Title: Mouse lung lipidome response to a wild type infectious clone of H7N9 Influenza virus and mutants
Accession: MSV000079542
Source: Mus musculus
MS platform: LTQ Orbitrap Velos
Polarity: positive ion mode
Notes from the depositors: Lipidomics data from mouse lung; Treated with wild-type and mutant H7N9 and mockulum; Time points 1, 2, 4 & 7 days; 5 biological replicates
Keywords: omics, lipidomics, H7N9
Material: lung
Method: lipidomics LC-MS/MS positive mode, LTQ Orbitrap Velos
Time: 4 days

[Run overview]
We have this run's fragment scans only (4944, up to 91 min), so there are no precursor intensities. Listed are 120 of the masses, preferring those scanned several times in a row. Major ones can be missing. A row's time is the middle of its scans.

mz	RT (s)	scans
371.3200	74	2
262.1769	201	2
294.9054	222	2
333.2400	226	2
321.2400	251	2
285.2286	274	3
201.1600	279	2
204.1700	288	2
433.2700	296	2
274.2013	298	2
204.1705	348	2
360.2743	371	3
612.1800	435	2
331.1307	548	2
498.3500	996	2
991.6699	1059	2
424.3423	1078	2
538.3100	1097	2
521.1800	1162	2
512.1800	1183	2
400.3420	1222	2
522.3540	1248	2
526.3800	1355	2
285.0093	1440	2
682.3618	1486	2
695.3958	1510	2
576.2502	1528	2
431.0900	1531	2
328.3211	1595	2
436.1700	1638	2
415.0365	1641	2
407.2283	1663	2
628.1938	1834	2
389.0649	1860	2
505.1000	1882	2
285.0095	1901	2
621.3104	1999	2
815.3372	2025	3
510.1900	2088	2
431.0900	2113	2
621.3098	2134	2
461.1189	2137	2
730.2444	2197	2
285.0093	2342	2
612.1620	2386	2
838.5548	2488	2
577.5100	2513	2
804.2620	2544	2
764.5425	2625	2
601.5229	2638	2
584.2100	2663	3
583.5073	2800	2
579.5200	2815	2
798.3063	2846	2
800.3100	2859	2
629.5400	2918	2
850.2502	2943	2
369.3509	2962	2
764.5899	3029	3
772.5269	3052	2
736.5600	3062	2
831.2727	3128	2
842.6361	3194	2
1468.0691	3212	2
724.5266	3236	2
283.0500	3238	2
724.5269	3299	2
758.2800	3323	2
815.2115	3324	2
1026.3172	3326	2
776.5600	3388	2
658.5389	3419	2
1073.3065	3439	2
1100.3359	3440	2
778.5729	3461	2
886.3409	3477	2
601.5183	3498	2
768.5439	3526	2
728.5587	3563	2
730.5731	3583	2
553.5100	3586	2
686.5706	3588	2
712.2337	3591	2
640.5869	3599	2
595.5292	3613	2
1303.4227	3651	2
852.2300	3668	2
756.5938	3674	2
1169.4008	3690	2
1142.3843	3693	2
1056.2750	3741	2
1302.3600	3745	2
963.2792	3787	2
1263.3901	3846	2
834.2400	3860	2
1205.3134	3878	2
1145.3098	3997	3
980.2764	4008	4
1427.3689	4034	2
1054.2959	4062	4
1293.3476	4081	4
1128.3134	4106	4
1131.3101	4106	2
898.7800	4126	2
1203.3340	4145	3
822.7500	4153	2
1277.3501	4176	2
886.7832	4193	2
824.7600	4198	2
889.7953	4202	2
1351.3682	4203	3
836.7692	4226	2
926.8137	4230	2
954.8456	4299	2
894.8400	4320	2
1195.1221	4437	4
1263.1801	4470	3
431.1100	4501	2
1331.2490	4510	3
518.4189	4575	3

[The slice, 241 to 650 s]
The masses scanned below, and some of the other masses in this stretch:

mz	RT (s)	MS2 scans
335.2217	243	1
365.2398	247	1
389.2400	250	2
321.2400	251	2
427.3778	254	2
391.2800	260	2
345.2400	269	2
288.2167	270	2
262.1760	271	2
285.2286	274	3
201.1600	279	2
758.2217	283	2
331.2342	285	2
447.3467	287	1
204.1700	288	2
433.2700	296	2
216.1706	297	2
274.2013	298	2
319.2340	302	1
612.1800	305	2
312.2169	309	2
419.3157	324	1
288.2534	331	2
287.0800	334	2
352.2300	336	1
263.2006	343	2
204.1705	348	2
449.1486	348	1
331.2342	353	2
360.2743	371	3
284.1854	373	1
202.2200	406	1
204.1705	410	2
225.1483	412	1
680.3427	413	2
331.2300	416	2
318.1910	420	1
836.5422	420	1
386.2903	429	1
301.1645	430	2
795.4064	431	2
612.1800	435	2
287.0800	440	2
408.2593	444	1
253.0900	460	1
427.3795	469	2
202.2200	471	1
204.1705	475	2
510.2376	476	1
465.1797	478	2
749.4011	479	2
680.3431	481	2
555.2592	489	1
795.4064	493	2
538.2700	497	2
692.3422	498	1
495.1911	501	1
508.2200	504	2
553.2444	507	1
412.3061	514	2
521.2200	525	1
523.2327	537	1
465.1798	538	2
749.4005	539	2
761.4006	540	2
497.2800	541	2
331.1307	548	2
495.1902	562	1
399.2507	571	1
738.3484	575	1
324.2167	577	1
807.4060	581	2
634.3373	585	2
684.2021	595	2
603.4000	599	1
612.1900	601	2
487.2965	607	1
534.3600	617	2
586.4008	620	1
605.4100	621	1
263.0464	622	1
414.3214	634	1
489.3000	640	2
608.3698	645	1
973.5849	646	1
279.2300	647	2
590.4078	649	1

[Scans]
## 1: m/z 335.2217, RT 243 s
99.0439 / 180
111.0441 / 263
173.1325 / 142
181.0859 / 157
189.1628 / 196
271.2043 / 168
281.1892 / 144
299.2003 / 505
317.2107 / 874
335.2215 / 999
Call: The ion is C20H31O4+.
Annotated peaks:
- m/z 335.2215 C20H31O4+ precursor
- m/z 317.2107 C20H29O3+ (H2O lost)
- m/z 299.2003 C20H27O2+ (2 H2O lost)
- m/z 281.1892 C20H25O+ (3 H2O lost)
- m/z 181.0859 C10H13O3+
- m/z 173.1325 C13H17+
- m/z 111.0441 C6H7O2+
- m/z 99.0439 C5H7O2+

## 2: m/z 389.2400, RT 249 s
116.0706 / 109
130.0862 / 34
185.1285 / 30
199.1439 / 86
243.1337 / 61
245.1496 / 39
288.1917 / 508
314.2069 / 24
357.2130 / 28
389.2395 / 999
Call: By mass alone: 130.0862 C6H12NO2+, 116.0706 C5H10NO2+.

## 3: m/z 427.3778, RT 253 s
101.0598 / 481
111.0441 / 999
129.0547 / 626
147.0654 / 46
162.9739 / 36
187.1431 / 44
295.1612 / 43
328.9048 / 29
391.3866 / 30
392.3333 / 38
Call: Ion C26H51O4+, likely [M+H]+ of C26H50O4; structure open. Likely class: Fatty Acyls.
Ranked candidates for C26H50O4 [M+H]+:
- bis(8-methylnonyl) hexanedioate, CC(C)CCCCCCCOC(=O)CCCCC(=O)OCCCCCCCC(C)C: 0.21
- didecyl hexanedioate, CCCCCCCCCCOC(=O)CCCCC(=O)OCCCCCCCCCC: 0.08
- bis(5-methyl-2-propan-2-ylhexyl) hexanedioate, CC(C)CCC(COC(=O)CCCCC(=O)OCC(CCC(C)C)C(C)C)C(C)C: 0.03
- other: 0.68
Annotated peaks:
- m/z 147.0654 C6H11O4+
- m/z 129.0547 C6H9O3+
- m/z 111.0441 C6H7O2+
- m/z 101.0598 C5H9O2+

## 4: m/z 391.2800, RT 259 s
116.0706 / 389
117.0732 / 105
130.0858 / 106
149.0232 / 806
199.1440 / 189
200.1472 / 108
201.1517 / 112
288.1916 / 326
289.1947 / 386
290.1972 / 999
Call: By mass alone: 116.0706 C5H10NO2+.

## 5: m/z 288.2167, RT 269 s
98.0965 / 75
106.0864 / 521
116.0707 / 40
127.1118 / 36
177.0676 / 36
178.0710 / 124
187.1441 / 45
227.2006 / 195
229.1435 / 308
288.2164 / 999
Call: Tentative composition C15H30NO4+. A better scan would help confirm this.
Annotated peaks:
- m/z 288.2164 C15H30NO4+ precursor
- m/z 229.1435 C12H21O4+ (C3H9N lost)
- m/z 227.2006 C14H27O2+ (CH3NO2 lost)
- m/z 127.1118 C8H15O+
- m/z 116.0707 C5H10NO2+
- m/z 106.0864 C4H12NO2+
- m/z 98.0965 C6H12N+

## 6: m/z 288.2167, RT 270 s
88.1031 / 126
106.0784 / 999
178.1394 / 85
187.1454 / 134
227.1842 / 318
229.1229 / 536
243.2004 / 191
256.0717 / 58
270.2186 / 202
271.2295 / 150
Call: Tentative composition C15H30NO4+. Some main peaks are unassigned, so the spectrum may be mixed.

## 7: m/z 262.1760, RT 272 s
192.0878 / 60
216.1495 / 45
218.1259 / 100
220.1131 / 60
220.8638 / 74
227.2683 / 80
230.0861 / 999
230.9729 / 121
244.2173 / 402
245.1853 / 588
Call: Tentative composition C11H24N3O4+. A better scan would help confirm this. Some main peaks are unassigned, so the spectrum may be mixed.

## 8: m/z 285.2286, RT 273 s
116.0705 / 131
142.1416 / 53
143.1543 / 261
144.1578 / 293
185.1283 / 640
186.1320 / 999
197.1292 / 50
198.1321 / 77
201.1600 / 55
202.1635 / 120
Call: By mass alone: 143.1543 C8H19N2+, 116.0705 C5H10NO2+.

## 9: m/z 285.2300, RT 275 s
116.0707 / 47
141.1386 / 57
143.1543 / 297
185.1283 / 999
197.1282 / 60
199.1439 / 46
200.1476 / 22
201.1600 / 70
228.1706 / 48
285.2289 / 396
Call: By mass alone: 143.1543 C8H19N2+, 141.1386 C8H17N2+.

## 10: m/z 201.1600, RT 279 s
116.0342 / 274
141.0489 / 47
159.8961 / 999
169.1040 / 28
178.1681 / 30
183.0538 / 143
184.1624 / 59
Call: Tentative composition C10H21N2O2+. A better scan would help confirm this. Some main peaks are unassigned, so the spectrum may be mixed.

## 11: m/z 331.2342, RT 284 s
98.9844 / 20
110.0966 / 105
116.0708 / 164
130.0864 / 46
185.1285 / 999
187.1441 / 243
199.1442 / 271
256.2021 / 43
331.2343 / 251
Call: By mass alone: 116.0708 C5H10NO2+, 110.0966 C7H12N+. Ranked ion formulas (unconfirmed): C15H31N4O4+, score 0.43.

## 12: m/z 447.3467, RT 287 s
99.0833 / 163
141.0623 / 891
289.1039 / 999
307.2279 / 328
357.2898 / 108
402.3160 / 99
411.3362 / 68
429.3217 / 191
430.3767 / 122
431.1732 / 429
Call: Tentative composition C28H47O4+. Some main peaks are unassigned, so the spectrum may be mixed.

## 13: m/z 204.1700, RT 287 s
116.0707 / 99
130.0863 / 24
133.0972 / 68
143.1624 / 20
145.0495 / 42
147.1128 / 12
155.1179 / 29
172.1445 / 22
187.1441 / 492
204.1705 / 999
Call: The ion is C9H22N3O2+.
Ranked candidates for C9H21N3O2 [M+H]+:
- methyl N-[3-(4-aminobutylamino)propyl]carbamate, COC(=O)NCCCNCCCCN: 0.10
- NCCCNCCCCNC(=O)CO (in silico): 0.03
- methyl N-[4-(3-aminopropylamino)butyl]carbamate, COC(=O)NCCCCNCCCN (in silico): 0.03
- other: 0.84
Annotated peaks:
- m/z 204.1705 C9H22N3O2+ precursor
- m/z 187.1441 C9H19N2O2+ (NH3 lost)
- m/z 172.1445 C8H18N3O+ (CH4O lost)
- m/z 155.1179 C8H15N2O+
- m/z 133.0972 C5H13N2O2+ (C4H9N lost)
- m/z 130.0863 C6H12NO2+ (C3H10N2 lost)
- m/z 116.0707 C5H10NO2+ (C4H12N2 lost)

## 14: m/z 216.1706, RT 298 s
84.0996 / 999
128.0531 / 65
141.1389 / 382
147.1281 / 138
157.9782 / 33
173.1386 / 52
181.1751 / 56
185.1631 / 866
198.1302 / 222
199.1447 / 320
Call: The ion is C10H22N3O2+. A better scan would help confirm this.

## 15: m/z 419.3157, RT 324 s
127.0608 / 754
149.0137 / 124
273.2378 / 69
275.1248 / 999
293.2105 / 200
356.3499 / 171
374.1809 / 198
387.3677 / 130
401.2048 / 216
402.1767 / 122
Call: Tentative composition C26H43O4+. A better scan would help confirm this. Some main peaks are unassigned, so the spectrum may be mixed.

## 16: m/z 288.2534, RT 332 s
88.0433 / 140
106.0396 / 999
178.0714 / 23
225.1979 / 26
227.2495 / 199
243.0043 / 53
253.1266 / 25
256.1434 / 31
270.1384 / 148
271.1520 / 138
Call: Tentative composition C16H34NO3+. Some main peaks are unassigned, so the spectrum may be mixed.

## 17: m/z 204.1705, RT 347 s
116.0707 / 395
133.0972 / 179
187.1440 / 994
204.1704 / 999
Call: The ion is C9H22N3O2+.
Ranked candidates for C9H21N3O2 [M+H]+:
- methyl N-[3-(4-aminobutylamino)propyl]carbamate, COC(=O)NCCCNCCCCN: 0.10
- NCCCNCCCCNC(=O)CO (in silico): 0.03
- methyl N-[4-(3-aminopropylamino)butyl]carbamate, COC(=O)NCCCCNCCCN (in silico): 0.03
- other: 0.84
Annotated peaks:
- m/z 204.1704 C9H22N3O2+ precursor
- m/z 187.1440 C9H19N2O2+ (NH3 lost)
- m/z 133.0972 C5H13N2O2+ (C4H9N lost)
- m/z 116.0707 C5H10NO2+ (C4H12N2 lost)

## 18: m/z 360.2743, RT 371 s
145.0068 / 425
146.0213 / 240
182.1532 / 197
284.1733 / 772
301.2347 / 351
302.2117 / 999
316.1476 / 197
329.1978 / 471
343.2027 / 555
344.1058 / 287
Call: The ion is C19H38NO5+. A better scan would help confirm this. Some main peaks are unassigned, so the spectrum may be mixed.

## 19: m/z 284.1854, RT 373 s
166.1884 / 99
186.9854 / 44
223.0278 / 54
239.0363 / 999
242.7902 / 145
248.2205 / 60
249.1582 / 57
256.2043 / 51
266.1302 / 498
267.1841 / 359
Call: Tentative composition C15H26NO4+. Some main peaks are unassigned, so the spectrum may be mixed.

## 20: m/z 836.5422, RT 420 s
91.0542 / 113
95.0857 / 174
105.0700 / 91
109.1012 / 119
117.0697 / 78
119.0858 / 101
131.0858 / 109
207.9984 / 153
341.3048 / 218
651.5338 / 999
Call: Level 3: PS 40:6 | C46H78NO10P | [M+H]+. Only the total of carbons and double bonds is known.
Annotated peaks:
- m/z 341.3048 C21H41O3+
- m/z 131.0858 C10H11+
- m/z 119.0858 C9H11+
- m/z 117.0697 C9H9+
- m/z 109.1012 C8H13+
- m/z 105.0700 C8H9+
- m/z 95.0857 C7H11+
- m/z 91.0542 C7H7+

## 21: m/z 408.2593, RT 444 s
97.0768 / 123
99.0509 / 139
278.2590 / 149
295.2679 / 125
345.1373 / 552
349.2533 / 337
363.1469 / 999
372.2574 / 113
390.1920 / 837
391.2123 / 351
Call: By mass alone: 97.0768 C5H9N2+.

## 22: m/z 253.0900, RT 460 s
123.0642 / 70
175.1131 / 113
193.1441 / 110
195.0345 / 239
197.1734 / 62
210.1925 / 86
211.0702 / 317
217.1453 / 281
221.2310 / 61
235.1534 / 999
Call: Unknown.

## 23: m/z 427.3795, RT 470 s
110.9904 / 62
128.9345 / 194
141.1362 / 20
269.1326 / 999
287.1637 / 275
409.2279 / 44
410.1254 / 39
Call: The ion is C26H51O4+. A better scan would help confirm this. Some main peaks are unassigned, so the spectrum may be mixed.

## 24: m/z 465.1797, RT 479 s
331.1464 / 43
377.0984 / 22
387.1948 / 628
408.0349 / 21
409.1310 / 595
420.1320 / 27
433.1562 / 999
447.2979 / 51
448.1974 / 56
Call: Ranked ion formulas (unconfirmed): C22H35KO6P+, score 0.41.

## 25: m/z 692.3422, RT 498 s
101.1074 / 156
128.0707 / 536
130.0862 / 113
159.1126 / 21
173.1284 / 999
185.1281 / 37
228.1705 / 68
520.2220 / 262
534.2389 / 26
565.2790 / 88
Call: By mass alone: 130.0862 C6H12NO2+, 128.0707 C6H10NO2+, 101.1074 C5H13N2+.

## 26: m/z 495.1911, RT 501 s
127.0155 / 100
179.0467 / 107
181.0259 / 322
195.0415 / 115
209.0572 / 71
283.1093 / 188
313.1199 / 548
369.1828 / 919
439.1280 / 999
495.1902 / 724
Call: Mass differences fit C4H8 to 439.1280. Ranked ion formulas (unconfirmed): C21H37O9P2+, score 0.49.

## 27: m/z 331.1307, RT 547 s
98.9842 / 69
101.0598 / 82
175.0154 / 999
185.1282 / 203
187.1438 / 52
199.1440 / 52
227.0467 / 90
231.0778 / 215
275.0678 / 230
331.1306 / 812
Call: Mass differences fit C4H8 to 275.0678. By mass alone: 101.0598 C5H9O2+.

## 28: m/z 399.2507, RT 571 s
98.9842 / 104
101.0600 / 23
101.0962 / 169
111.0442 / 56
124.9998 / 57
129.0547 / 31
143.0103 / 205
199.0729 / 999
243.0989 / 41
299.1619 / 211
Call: C18H39O7P, [M+H]+: Tri(butoxyethyl)phosphate or an isomer (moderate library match). CCCCOCCOP(=O)(OCCOCCCC)OCCOCCCC.
Annotated peaks:
- m/z 299.1619 C12H28O6P+
- m/z 243.0989 C8H20O6P+
- m/z 199.0729 C6H16O5P+
- m/z 143.0103 C2H8O5P+
- m/z 124.9998 C2H6O4P+
- m/z 101.0962 C6H13O+
- m/z 98.9842 H4O4P+

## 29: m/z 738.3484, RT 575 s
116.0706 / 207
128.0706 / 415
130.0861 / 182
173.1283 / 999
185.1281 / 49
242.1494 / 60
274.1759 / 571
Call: By mass alone: 128.0706 C6H10NO2+, 116.0706 C5H10NO2+.

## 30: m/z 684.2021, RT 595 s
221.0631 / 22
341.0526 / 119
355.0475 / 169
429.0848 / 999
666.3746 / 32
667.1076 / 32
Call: Reads as siloxane background ion. A better scan would help confirm this.

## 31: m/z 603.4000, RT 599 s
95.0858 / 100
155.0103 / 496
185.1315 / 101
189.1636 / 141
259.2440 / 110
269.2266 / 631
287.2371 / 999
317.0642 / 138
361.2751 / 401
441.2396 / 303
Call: By mass alone: 95.0858 C7H11+.

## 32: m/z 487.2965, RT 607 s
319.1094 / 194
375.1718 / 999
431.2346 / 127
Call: Ion C29H44O4P+, likely [M+H]+ of C29H43O4P; structure open.
Ranked candidates for C29H43O4P [M+H]+:
- CC(C)(C)c1cc2c(c(C(C)(C)C)c1)OP(=O)(O)Oc1c(cc(C(C)(C)C)cc1C(C)(C)C)C2: 0.44
- CC(C)(C)c1ccc2c(C(C)(C)C)c1Cc1c(C(C)(C)C)ccc(c1C(C)(C)C)OP(=O)(O)O2: 0.04
- COP1(=O)Oc2c(cc(C(C)(C)C)cc2C(C)(C)C)-c2cc(C(C)(C)C)cc(C(C)(C)C)c2O1: 0.04
- CC(C)(C)c1cc2c(c(C(C)(C)C)c1)Cc1c(cc(C(C)(C)C)cc1C(C)(C)C)OP(=O)(O)O2: 0.04
- other: 0.44
Annotated peaks:
- m/z 431.2346 C25H36O4P+ (C4H8 lost)
- m/z 375.1718 C21H28O4P+
- m/z 319.1094 C17H20O4P+

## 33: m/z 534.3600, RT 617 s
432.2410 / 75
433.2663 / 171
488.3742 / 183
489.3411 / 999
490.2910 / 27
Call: Mass differences fit CH3NO to 489.3411. Ranked ion formulas (unconfirmed): C31H52NO4S+, score 0.20.

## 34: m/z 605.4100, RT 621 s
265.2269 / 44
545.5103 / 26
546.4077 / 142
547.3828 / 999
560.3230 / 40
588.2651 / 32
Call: Ranked ion formulas (unconfirmed): C41H53N2O2+, score 0.17.

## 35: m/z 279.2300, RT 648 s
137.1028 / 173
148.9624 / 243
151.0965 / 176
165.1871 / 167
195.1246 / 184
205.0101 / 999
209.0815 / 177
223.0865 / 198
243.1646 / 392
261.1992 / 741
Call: The ion is C18H31O2+. A better scan would help confirm this. Some main peaks are unassigned, so the spectrum may be mixed.

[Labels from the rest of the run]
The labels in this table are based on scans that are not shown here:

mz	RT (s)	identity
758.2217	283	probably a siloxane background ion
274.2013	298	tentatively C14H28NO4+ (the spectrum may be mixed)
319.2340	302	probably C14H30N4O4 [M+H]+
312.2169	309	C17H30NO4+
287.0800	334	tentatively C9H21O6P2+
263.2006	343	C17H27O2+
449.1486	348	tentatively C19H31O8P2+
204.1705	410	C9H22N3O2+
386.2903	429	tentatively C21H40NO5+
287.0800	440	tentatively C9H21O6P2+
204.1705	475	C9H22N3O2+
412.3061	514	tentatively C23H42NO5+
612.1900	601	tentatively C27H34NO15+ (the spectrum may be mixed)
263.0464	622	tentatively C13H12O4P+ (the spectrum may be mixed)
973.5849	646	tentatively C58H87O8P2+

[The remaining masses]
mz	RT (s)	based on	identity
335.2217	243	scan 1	C20H31O4+
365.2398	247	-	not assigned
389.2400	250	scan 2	not assigned
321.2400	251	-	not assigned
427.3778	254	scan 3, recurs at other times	probably C26H50O4 [M+H]+ (perhaps background, or a peak's tail)
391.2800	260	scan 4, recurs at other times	not assigned (perhaps background, or a peak's tail)
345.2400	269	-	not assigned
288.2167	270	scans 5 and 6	tentatively C15H30NO4+
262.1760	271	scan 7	tentatively C11H24N3O4+ (the spectrum may be mixed)
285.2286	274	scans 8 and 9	not assigned
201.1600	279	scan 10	tentatively C10H21N2O2+ (the spectrum may be mixed)
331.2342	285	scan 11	not assigned
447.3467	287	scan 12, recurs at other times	tentatively C28H47O4+ (the spectrum may be mixed) (perhaps background, or a peak's tail)
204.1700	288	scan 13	C9H22N3O2+
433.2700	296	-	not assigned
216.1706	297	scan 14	probably C10H22N3O2+
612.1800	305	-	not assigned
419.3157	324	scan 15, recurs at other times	tentatively C26H43O4+ (the spectrum may be mixed) (perhaps background, or a peak's tail)
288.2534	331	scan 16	tentatively C16H34NO3+ (the spectrum may be mixed)
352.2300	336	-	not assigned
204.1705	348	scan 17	C9H22N3O2+
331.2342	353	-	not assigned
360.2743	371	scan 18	probably C19H38NO5+ (the spectrum may be mixed)
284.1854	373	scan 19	tentatively C15H26NO4+ (the spectrum may be mixed)
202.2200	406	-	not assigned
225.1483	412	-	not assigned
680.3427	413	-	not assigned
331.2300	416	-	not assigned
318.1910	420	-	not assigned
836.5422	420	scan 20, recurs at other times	PS 40:6, C46H78NO10P [M+H]+ (perhaps background, or a peak's tail)
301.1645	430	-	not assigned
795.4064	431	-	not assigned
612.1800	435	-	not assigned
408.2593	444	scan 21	not assigned
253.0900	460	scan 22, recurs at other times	not assigned (perhaps background, or a peak's tail)
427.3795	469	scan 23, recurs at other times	probably C26H51O4+ (the spectrum may be mixed) (perhaps background, or a peak's tail)
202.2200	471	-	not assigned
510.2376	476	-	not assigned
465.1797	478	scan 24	not assigned
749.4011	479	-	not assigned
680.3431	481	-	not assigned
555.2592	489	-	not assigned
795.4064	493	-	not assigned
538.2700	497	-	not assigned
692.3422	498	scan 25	not assigned
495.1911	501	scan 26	not assigned
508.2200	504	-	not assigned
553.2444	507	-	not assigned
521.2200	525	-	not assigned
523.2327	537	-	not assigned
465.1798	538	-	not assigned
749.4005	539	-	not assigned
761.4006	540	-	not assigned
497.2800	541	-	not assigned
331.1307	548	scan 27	not assigned
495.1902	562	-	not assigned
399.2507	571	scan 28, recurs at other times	tentatively Tri(butoxyethyl)phosphate or an isomer, C18H39O7P [M+H]+, usually a lab contaminant (perhaps background, or a peak's tail)
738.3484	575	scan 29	not assigned
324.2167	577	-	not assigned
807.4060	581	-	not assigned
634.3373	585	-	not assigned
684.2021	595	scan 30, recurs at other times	probably a siloxane background ion (perhaps background, or a peak's tail)
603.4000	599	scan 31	not assigned
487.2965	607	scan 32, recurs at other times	probably C29H43O4P [M+H]+ (perhaps background, or a peak's tail)
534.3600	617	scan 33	not assigned
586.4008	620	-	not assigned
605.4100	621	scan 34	not assigned
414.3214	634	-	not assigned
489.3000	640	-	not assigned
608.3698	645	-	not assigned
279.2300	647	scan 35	probably C18H31O2+ (the spectrum may be mixed)
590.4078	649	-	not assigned